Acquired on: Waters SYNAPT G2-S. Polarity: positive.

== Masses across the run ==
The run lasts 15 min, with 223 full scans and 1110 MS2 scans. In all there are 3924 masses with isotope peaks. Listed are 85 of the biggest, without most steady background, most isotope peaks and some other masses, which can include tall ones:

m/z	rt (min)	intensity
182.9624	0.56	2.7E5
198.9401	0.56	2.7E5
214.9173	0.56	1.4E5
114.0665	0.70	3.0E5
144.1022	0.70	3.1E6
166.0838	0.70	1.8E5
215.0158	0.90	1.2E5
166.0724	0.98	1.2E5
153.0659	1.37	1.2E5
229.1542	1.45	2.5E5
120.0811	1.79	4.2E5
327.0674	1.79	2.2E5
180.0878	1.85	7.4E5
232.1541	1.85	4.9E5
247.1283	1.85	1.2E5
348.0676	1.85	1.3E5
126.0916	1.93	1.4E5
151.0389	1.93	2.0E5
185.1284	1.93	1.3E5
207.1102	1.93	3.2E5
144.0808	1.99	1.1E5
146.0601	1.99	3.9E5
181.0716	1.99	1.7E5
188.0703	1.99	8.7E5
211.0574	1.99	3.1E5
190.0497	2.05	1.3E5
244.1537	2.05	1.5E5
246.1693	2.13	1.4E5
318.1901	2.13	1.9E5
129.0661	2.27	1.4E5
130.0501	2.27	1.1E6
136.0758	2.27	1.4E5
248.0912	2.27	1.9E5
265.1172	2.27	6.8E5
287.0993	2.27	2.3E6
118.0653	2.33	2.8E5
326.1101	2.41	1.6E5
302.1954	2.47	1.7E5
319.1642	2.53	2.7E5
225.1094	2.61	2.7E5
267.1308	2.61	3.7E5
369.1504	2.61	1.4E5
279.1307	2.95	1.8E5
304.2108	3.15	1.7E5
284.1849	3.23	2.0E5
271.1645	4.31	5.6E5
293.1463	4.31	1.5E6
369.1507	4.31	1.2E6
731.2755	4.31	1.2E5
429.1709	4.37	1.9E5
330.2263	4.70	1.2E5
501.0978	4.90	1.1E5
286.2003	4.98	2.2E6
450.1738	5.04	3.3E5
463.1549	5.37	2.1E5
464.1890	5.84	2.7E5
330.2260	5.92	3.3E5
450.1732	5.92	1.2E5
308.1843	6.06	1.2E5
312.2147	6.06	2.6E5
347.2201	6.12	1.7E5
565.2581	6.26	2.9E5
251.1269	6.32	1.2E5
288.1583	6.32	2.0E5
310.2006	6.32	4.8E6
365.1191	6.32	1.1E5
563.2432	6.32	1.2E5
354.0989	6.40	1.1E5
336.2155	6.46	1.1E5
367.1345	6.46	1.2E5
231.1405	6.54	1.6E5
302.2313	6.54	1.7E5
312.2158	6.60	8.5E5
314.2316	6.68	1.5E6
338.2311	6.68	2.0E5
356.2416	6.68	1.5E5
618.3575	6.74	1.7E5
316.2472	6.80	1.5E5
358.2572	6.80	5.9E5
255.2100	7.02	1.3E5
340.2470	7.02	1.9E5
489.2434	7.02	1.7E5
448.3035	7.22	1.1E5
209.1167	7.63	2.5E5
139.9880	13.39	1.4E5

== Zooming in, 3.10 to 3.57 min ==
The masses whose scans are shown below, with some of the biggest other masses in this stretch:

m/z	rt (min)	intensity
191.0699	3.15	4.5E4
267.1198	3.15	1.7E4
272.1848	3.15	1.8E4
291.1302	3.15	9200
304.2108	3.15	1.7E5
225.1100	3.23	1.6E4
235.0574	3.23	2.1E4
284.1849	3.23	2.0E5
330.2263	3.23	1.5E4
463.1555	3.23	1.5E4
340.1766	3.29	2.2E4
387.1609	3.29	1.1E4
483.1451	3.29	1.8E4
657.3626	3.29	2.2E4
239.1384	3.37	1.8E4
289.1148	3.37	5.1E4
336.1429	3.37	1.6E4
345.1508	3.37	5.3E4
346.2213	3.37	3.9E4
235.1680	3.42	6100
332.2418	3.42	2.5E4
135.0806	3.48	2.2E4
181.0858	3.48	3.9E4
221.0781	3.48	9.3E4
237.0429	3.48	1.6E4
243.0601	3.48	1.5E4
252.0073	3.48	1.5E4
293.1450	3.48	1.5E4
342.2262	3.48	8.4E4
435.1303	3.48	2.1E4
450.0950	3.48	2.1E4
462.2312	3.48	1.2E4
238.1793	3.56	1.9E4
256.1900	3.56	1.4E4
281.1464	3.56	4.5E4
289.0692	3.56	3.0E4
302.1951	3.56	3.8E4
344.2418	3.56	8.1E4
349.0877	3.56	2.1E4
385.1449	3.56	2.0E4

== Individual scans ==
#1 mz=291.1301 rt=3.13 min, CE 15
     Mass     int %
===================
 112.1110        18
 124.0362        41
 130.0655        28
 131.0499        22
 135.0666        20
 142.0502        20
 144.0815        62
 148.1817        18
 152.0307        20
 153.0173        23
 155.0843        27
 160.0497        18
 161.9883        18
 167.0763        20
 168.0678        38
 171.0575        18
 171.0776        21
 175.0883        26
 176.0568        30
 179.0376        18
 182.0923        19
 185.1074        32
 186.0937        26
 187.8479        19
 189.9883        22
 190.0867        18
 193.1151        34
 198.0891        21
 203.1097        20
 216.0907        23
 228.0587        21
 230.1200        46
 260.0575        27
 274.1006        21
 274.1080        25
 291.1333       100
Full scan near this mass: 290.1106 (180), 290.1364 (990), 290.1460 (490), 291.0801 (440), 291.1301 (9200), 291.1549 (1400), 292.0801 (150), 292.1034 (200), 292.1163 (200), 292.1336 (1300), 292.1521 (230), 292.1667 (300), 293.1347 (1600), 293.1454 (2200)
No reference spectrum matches. No formula scored well. By mass alone: 144.0815 C10H10N+, 142.0502 C6H8NO3+, 130.0655 C9H8N+, 112.1110 C7H14N+.

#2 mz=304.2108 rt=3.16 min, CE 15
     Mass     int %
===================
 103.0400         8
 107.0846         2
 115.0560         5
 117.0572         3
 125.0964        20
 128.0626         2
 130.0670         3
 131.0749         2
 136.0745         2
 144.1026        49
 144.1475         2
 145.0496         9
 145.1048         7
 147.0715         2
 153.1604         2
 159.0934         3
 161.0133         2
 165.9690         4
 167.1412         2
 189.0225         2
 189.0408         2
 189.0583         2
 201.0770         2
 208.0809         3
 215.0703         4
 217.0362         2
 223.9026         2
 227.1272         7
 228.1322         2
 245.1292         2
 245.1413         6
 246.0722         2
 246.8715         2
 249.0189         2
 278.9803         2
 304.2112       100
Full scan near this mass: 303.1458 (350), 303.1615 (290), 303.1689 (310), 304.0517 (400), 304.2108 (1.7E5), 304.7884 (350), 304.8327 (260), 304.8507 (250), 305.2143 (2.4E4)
A weak lead: CAR 8:0;O, C15H29NO5, [M+H]+. This scan alone may not settle the call.
Peak formulas, by exact mass:
- m/z 103.0400 C4H7O3+
- m/z 125.0964 C8H13O+
- m/z 144.1026 C7H14NO2+
- m/z 145.0496 C6H9O4+
- m/z 227.1272 C12H19O4+
- m/z 304.2112 precursor

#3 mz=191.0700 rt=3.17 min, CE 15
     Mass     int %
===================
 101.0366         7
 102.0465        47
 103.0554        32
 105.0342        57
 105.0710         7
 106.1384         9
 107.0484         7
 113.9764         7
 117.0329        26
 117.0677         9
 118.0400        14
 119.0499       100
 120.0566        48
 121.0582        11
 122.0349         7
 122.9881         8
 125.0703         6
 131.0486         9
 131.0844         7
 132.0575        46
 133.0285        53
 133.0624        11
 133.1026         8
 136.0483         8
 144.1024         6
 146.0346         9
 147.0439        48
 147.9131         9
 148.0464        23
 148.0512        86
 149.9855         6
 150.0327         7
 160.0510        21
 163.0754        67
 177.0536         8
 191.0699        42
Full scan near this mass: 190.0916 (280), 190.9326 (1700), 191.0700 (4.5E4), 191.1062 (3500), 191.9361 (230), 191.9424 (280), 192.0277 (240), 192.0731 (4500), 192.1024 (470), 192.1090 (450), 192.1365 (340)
Ion formula C11H11O3+; adduct and structure open.
Peak formulas, by exact mass:
- m/z 103.0554 C8H7+ (loss of C3H4O3)
- m/z 105.0342 C7H5O+ (loss of C4H6O2)
- m/z 105.0710 C8H9+ (loss of C3H2O3)
- m/z 107.0484 C7H7O+ (loss of C4H4O2)
- m/z 117.0329 C8H5O+ (loss of C3H6O2)
- m/z 119.0499 C8H7O+ (loss of C3H4O2)
- m/z 131.0486 C9H7O+ (loss of C2H4O2)
- m/z 133.0285 C8H5O2+ (loss of C3H6O)
- m/z 147.0439 C9H7O2+ (loss of C2H4O)
- m/z 163.0754 C10H11O2+ (loss of CO)
- m/z 177.0536 C10H9O3+ (loss of CH2)
- m/z 191.0699 precursor

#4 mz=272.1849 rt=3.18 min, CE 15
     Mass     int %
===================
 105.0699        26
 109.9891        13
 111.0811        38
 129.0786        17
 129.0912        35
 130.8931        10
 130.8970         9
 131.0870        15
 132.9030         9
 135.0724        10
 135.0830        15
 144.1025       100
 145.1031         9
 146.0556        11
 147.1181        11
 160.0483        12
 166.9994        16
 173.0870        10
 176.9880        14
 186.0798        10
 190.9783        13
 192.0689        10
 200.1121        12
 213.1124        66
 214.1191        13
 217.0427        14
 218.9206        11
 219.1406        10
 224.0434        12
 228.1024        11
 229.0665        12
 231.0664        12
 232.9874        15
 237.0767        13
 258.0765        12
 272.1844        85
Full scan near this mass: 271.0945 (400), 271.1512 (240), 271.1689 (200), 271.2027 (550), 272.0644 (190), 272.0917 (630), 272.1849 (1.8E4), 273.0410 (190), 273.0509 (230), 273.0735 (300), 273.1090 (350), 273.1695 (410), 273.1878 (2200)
Best ion formula, uncertain: C14H26NO4+.
Peak formulas, by exact mass:
- m/z 105.0699 C8H9+
- m/z 111.0811 C7H11O+
- m/z 129.0912 C7H13O2+
- m/z 131.0870 C10H11+
- m/z 144.1025 C7H14NO2+
- m/z 147.1181 C11H15+
- m/z 213.1124 C11H17O4+ (loss of C3H9N)
- m/z 272.1844 precursor

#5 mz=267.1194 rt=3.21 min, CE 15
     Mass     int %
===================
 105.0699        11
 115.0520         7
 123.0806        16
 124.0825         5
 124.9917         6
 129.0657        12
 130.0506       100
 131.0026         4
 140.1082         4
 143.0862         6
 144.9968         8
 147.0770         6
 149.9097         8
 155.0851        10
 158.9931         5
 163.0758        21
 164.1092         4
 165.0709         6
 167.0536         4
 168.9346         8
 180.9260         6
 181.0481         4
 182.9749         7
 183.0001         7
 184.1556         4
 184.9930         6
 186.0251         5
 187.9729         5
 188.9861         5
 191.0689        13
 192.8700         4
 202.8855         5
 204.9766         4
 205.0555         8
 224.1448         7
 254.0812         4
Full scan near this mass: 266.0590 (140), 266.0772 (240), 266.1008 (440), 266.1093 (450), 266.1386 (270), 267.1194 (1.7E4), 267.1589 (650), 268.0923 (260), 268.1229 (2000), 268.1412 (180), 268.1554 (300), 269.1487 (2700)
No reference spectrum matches. No formula scored well. By mass alone: 143.0862 C11H11+, 105.0699 C8H9+.

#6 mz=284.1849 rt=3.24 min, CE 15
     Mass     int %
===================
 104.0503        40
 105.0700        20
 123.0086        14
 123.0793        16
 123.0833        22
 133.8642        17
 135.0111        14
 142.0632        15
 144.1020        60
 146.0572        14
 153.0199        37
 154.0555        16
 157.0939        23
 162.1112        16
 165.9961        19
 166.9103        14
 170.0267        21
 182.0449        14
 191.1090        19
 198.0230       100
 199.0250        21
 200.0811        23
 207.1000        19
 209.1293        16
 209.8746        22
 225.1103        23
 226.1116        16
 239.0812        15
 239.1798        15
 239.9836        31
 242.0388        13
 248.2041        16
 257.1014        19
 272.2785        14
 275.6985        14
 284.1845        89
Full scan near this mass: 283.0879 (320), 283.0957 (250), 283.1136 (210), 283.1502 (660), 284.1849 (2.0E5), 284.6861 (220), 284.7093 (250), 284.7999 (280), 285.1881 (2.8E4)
Best ion formula, uncertain: C15H26NO4+. This scan alone may not settle the call. Some main peaks are unassigned, so the spectrum may be mixed.

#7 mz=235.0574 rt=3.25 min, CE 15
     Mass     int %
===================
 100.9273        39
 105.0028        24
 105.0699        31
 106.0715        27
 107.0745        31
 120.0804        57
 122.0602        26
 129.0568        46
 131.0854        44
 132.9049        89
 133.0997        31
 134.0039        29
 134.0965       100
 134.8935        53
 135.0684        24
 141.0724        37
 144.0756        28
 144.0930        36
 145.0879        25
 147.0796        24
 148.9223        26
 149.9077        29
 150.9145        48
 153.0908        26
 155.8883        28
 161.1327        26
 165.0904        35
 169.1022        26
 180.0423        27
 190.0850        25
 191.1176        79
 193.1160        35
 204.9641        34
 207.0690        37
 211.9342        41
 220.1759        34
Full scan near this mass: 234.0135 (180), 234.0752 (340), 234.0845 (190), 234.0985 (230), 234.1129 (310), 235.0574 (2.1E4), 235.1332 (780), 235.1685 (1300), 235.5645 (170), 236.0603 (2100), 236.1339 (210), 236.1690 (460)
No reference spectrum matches. No formula scored well. By mass alone: 144.0756 C5H10N3O2+, 105.0699 C8H9+.

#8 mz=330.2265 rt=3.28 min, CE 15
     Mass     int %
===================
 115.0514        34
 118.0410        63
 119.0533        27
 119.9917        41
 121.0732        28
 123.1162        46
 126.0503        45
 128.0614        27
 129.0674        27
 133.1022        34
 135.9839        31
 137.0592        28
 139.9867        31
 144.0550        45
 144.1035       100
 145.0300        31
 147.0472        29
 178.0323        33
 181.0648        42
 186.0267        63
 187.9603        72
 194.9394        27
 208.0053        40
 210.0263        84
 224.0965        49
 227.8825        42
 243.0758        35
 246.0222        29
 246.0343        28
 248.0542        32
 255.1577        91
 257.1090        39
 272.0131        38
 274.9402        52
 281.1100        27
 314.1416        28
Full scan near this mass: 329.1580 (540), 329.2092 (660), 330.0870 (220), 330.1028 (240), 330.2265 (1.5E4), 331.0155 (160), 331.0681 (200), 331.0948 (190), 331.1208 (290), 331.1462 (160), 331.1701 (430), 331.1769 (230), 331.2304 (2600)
Best ion formula, uncertain: C17H32NO5+. Some main peaks are unassigned, so the spectrum may be mixed.

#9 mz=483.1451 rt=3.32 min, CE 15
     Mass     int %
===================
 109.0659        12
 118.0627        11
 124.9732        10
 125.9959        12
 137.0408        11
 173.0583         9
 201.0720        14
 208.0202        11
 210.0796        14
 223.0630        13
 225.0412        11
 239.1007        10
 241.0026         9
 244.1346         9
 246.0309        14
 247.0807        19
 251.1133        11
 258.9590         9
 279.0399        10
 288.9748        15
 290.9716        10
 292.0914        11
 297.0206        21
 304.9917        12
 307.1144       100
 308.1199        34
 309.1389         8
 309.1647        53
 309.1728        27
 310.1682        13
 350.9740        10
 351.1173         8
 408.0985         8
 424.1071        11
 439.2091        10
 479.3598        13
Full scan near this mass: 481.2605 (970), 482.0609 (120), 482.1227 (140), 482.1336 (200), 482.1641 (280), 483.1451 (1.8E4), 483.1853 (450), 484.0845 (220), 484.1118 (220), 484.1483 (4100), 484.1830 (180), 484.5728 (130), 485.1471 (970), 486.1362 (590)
Best ion formula, uncertain: C20H28NaO12+. This scan alone may not settle the call.
Peak formulas, by exact mass:
- m/z 109.0659 C7H9O+
- m/z 201.0720 C7H14NaO5+
- m/z 225.0412 C10H9O6+
- m/z 251.1133 C10H19O7+
- m/z 297.0206 C10H10NaO9+
- m/z 307.1144 C14H20NaO6+

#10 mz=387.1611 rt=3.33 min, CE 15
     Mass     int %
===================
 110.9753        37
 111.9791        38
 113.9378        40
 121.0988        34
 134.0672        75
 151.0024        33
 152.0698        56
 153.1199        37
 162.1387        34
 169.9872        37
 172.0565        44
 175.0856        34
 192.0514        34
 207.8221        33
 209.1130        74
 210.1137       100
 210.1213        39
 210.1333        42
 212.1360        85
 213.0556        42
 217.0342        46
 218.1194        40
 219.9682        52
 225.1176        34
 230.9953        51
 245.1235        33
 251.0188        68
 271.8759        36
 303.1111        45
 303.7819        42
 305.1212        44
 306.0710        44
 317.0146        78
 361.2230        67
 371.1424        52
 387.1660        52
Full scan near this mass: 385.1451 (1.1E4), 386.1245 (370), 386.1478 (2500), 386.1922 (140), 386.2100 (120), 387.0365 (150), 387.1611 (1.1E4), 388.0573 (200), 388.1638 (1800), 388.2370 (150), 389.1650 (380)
Ion formula C16H28NaO9+; adduct and structure open. This scan alone may not settle the call. Some main peaks are unassigned, so the spectrum may be mixed.

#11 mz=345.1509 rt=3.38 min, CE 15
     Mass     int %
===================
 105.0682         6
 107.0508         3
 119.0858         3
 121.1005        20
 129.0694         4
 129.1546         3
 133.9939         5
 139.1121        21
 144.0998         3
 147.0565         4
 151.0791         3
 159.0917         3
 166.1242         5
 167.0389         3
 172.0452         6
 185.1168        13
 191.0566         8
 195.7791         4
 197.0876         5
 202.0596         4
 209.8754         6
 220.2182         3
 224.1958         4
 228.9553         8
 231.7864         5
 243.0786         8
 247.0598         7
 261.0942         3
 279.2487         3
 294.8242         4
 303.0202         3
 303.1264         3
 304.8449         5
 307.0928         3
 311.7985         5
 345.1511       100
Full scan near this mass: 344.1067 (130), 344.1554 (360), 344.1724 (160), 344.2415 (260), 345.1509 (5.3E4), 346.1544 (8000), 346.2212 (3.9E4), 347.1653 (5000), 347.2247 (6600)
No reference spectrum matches. No formula scored well. By mass alone: 166.1242 C10H16NO+, 119.0858 C9H11+.

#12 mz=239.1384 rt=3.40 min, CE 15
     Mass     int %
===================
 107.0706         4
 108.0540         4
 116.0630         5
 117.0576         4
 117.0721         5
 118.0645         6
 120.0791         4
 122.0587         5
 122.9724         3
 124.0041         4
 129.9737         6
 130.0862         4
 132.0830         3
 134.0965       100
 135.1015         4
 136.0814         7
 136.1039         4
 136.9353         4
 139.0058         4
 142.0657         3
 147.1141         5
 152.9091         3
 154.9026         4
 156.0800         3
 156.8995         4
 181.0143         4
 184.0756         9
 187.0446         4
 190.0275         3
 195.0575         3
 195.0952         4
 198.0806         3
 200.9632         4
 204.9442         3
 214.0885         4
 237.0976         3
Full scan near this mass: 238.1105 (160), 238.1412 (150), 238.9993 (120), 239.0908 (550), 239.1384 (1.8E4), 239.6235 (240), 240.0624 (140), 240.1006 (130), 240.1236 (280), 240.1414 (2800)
C12H19N2O3+; most likely C12H18N2O3 as [M+H]+. No structure assigned. Class: Carboxylic acids and derivatives. This scan alone may not settle the call.
Chance of each structure for C12H18N2O3 [M+H]+:
- CC(=O)NC(CCCCn1cccc1)C(=O)O (in silico) 0.19
- none of these 0.81
Peak formulas, by exact mass:
- m/z 107.0706 C4H11O3+
- m/z 118.0645 C8H8N+
- m/z 134.0965 C9H12N+
- m/z 147.1141 C6H15N2O2+ (loss of C6H4O)

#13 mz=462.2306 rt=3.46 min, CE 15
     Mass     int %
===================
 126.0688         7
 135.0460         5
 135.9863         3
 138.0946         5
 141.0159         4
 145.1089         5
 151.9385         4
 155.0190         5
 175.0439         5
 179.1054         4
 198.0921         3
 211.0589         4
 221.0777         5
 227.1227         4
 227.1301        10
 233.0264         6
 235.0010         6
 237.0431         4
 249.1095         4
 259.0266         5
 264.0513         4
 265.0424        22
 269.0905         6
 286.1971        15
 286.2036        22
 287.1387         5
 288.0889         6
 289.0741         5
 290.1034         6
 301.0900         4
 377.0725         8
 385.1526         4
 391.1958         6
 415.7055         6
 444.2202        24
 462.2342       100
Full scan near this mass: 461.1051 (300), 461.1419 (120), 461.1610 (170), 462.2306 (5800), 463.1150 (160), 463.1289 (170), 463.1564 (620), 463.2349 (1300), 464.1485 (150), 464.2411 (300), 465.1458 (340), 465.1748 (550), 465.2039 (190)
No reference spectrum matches. No formula scored well. Precursor loses H2O to 444.2202, C6H8O6 to 286.1971.

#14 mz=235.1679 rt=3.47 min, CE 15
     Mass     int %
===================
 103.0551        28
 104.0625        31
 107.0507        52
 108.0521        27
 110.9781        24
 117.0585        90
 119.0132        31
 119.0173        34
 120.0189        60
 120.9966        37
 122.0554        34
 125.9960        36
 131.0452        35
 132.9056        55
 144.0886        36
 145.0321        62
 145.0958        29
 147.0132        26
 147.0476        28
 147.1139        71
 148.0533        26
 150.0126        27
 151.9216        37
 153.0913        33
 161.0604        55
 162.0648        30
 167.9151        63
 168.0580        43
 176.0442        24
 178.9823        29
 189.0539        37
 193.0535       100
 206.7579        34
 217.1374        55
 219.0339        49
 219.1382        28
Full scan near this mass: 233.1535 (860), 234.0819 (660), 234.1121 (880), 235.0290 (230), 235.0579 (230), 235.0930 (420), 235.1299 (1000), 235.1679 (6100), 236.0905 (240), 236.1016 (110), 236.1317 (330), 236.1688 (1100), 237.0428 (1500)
Ion formula C15H23O2+; adduct and structure open. This scan alone may not settle the call. Some main peaks are unassigned, so the spectrum may be mixed.

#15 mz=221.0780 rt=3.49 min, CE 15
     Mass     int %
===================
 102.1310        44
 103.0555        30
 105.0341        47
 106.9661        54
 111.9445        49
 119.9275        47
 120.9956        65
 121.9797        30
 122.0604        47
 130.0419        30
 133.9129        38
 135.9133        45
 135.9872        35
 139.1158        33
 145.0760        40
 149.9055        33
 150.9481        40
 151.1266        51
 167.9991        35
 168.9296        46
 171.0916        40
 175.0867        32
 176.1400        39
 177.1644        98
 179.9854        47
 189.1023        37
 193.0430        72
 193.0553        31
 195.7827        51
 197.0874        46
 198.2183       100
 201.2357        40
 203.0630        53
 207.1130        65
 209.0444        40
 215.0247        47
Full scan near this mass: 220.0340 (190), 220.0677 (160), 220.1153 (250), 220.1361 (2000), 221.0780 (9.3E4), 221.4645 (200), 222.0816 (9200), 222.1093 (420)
Best ion formula, uncertain: C10H14NaO4+. Another ion of the same compound would help confirm this. Some main peaks are unassigned, so the spectrum may be mixed.

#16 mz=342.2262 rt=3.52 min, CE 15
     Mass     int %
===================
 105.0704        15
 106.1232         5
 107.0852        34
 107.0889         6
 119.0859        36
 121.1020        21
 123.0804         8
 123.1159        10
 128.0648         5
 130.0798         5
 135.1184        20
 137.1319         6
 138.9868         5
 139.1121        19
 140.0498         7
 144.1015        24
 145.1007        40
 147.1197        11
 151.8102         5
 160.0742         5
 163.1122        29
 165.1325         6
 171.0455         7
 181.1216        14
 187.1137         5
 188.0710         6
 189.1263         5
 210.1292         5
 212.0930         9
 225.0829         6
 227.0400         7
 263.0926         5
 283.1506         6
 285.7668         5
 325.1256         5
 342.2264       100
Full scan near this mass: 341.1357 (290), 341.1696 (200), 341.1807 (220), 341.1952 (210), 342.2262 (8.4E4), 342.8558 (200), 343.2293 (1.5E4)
Best ion formula, uncertain: C18H32NO5+. This scan alone may not settle the call.
Peak formulas, by exact mass:
- m/z 105.0704 C8H9+
- m/z 107.0852 C8H11+
- m/z 119.0859 C9H11+
- m/z 121.1020 C9H13+
- m/z 123.0804 C8H11O+
- m/z 123.1159 C9H15+
- m/z 137.1319 C10H17+
- m/z 139.1121 C9H15O+
- m/z 140.0498 C10H6N+
- m/z 144.1015 C7H14NO2+
- m/z 145.1007 C11H13+
- m/z 163.1122 C11H15O+
- m/z 171.0455 C11H7O2+
- m/z 181.1216 C11H17O2+
- m/z 188.0710 C11H10NO2+
- m/z 210.1292 C15H16N+
- m/z 212.0930 C10H14NO4+
- m/z 342.2264 precursor

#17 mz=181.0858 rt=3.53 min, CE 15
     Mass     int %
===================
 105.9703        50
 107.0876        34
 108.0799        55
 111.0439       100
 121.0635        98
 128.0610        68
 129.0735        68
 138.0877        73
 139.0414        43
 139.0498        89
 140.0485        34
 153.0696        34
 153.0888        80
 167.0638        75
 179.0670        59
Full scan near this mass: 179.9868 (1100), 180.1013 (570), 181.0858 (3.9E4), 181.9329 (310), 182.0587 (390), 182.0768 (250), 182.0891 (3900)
Ion formula C10H13O3+; adduct and structure open. Some main peaks are unassigned, so the spectrum may be mixed.

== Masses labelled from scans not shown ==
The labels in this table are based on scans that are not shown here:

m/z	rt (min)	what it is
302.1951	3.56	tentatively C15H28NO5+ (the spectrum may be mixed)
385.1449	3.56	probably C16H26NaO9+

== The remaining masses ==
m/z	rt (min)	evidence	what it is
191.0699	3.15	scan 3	C11H11O3+
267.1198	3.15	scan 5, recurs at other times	no label (perhaps background, or a peak's tail)
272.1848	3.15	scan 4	tentatively C14H26NO4+
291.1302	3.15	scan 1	no label
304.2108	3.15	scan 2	tentatively CAR 8:0;O, C15H29NO5 [M+H]+
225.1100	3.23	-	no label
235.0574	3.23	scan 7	no label
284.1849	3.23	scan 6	tentatively C15H26NO4+ (the spectrum may be mixed)
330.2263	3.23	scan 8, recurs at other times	tentatively C17H32NO5+ (the spectrum may be mixed) (perhaps background, or a peak's tail)
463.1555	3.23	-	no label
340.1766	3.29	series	likely an ethoxylated polymer, in a series with steps of C2H4O
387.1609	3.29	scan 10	probably C16H28NaO9+ (the spectrum may be mixed)
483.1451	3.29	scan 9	tentatively C20H28NaO12+
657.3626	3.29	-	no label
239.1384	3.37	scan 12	probably C12H18N2O3 [M+H]+
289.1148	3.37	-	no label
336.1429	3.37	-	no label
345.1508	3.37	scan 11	no label
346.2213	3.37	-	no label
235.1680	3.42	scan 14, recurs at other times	probably C15H23O2+ (the spectrum may be mixed) (perhaps background, or a peak's tail)
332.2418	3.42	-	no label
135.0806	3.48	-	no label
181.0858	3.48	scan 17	probably C10H13O3+ (the spectrum may be mixed)
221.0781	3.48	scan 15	tentatively C10H14NaO4+ (the spectrum may be mixed)
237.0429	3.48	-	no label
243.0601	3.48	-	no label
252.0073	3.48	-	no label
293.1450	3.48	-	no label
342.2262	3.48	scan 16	tentatively C18H32NO5+
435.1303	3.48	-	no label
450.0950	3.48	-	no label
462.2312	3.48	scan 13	no label
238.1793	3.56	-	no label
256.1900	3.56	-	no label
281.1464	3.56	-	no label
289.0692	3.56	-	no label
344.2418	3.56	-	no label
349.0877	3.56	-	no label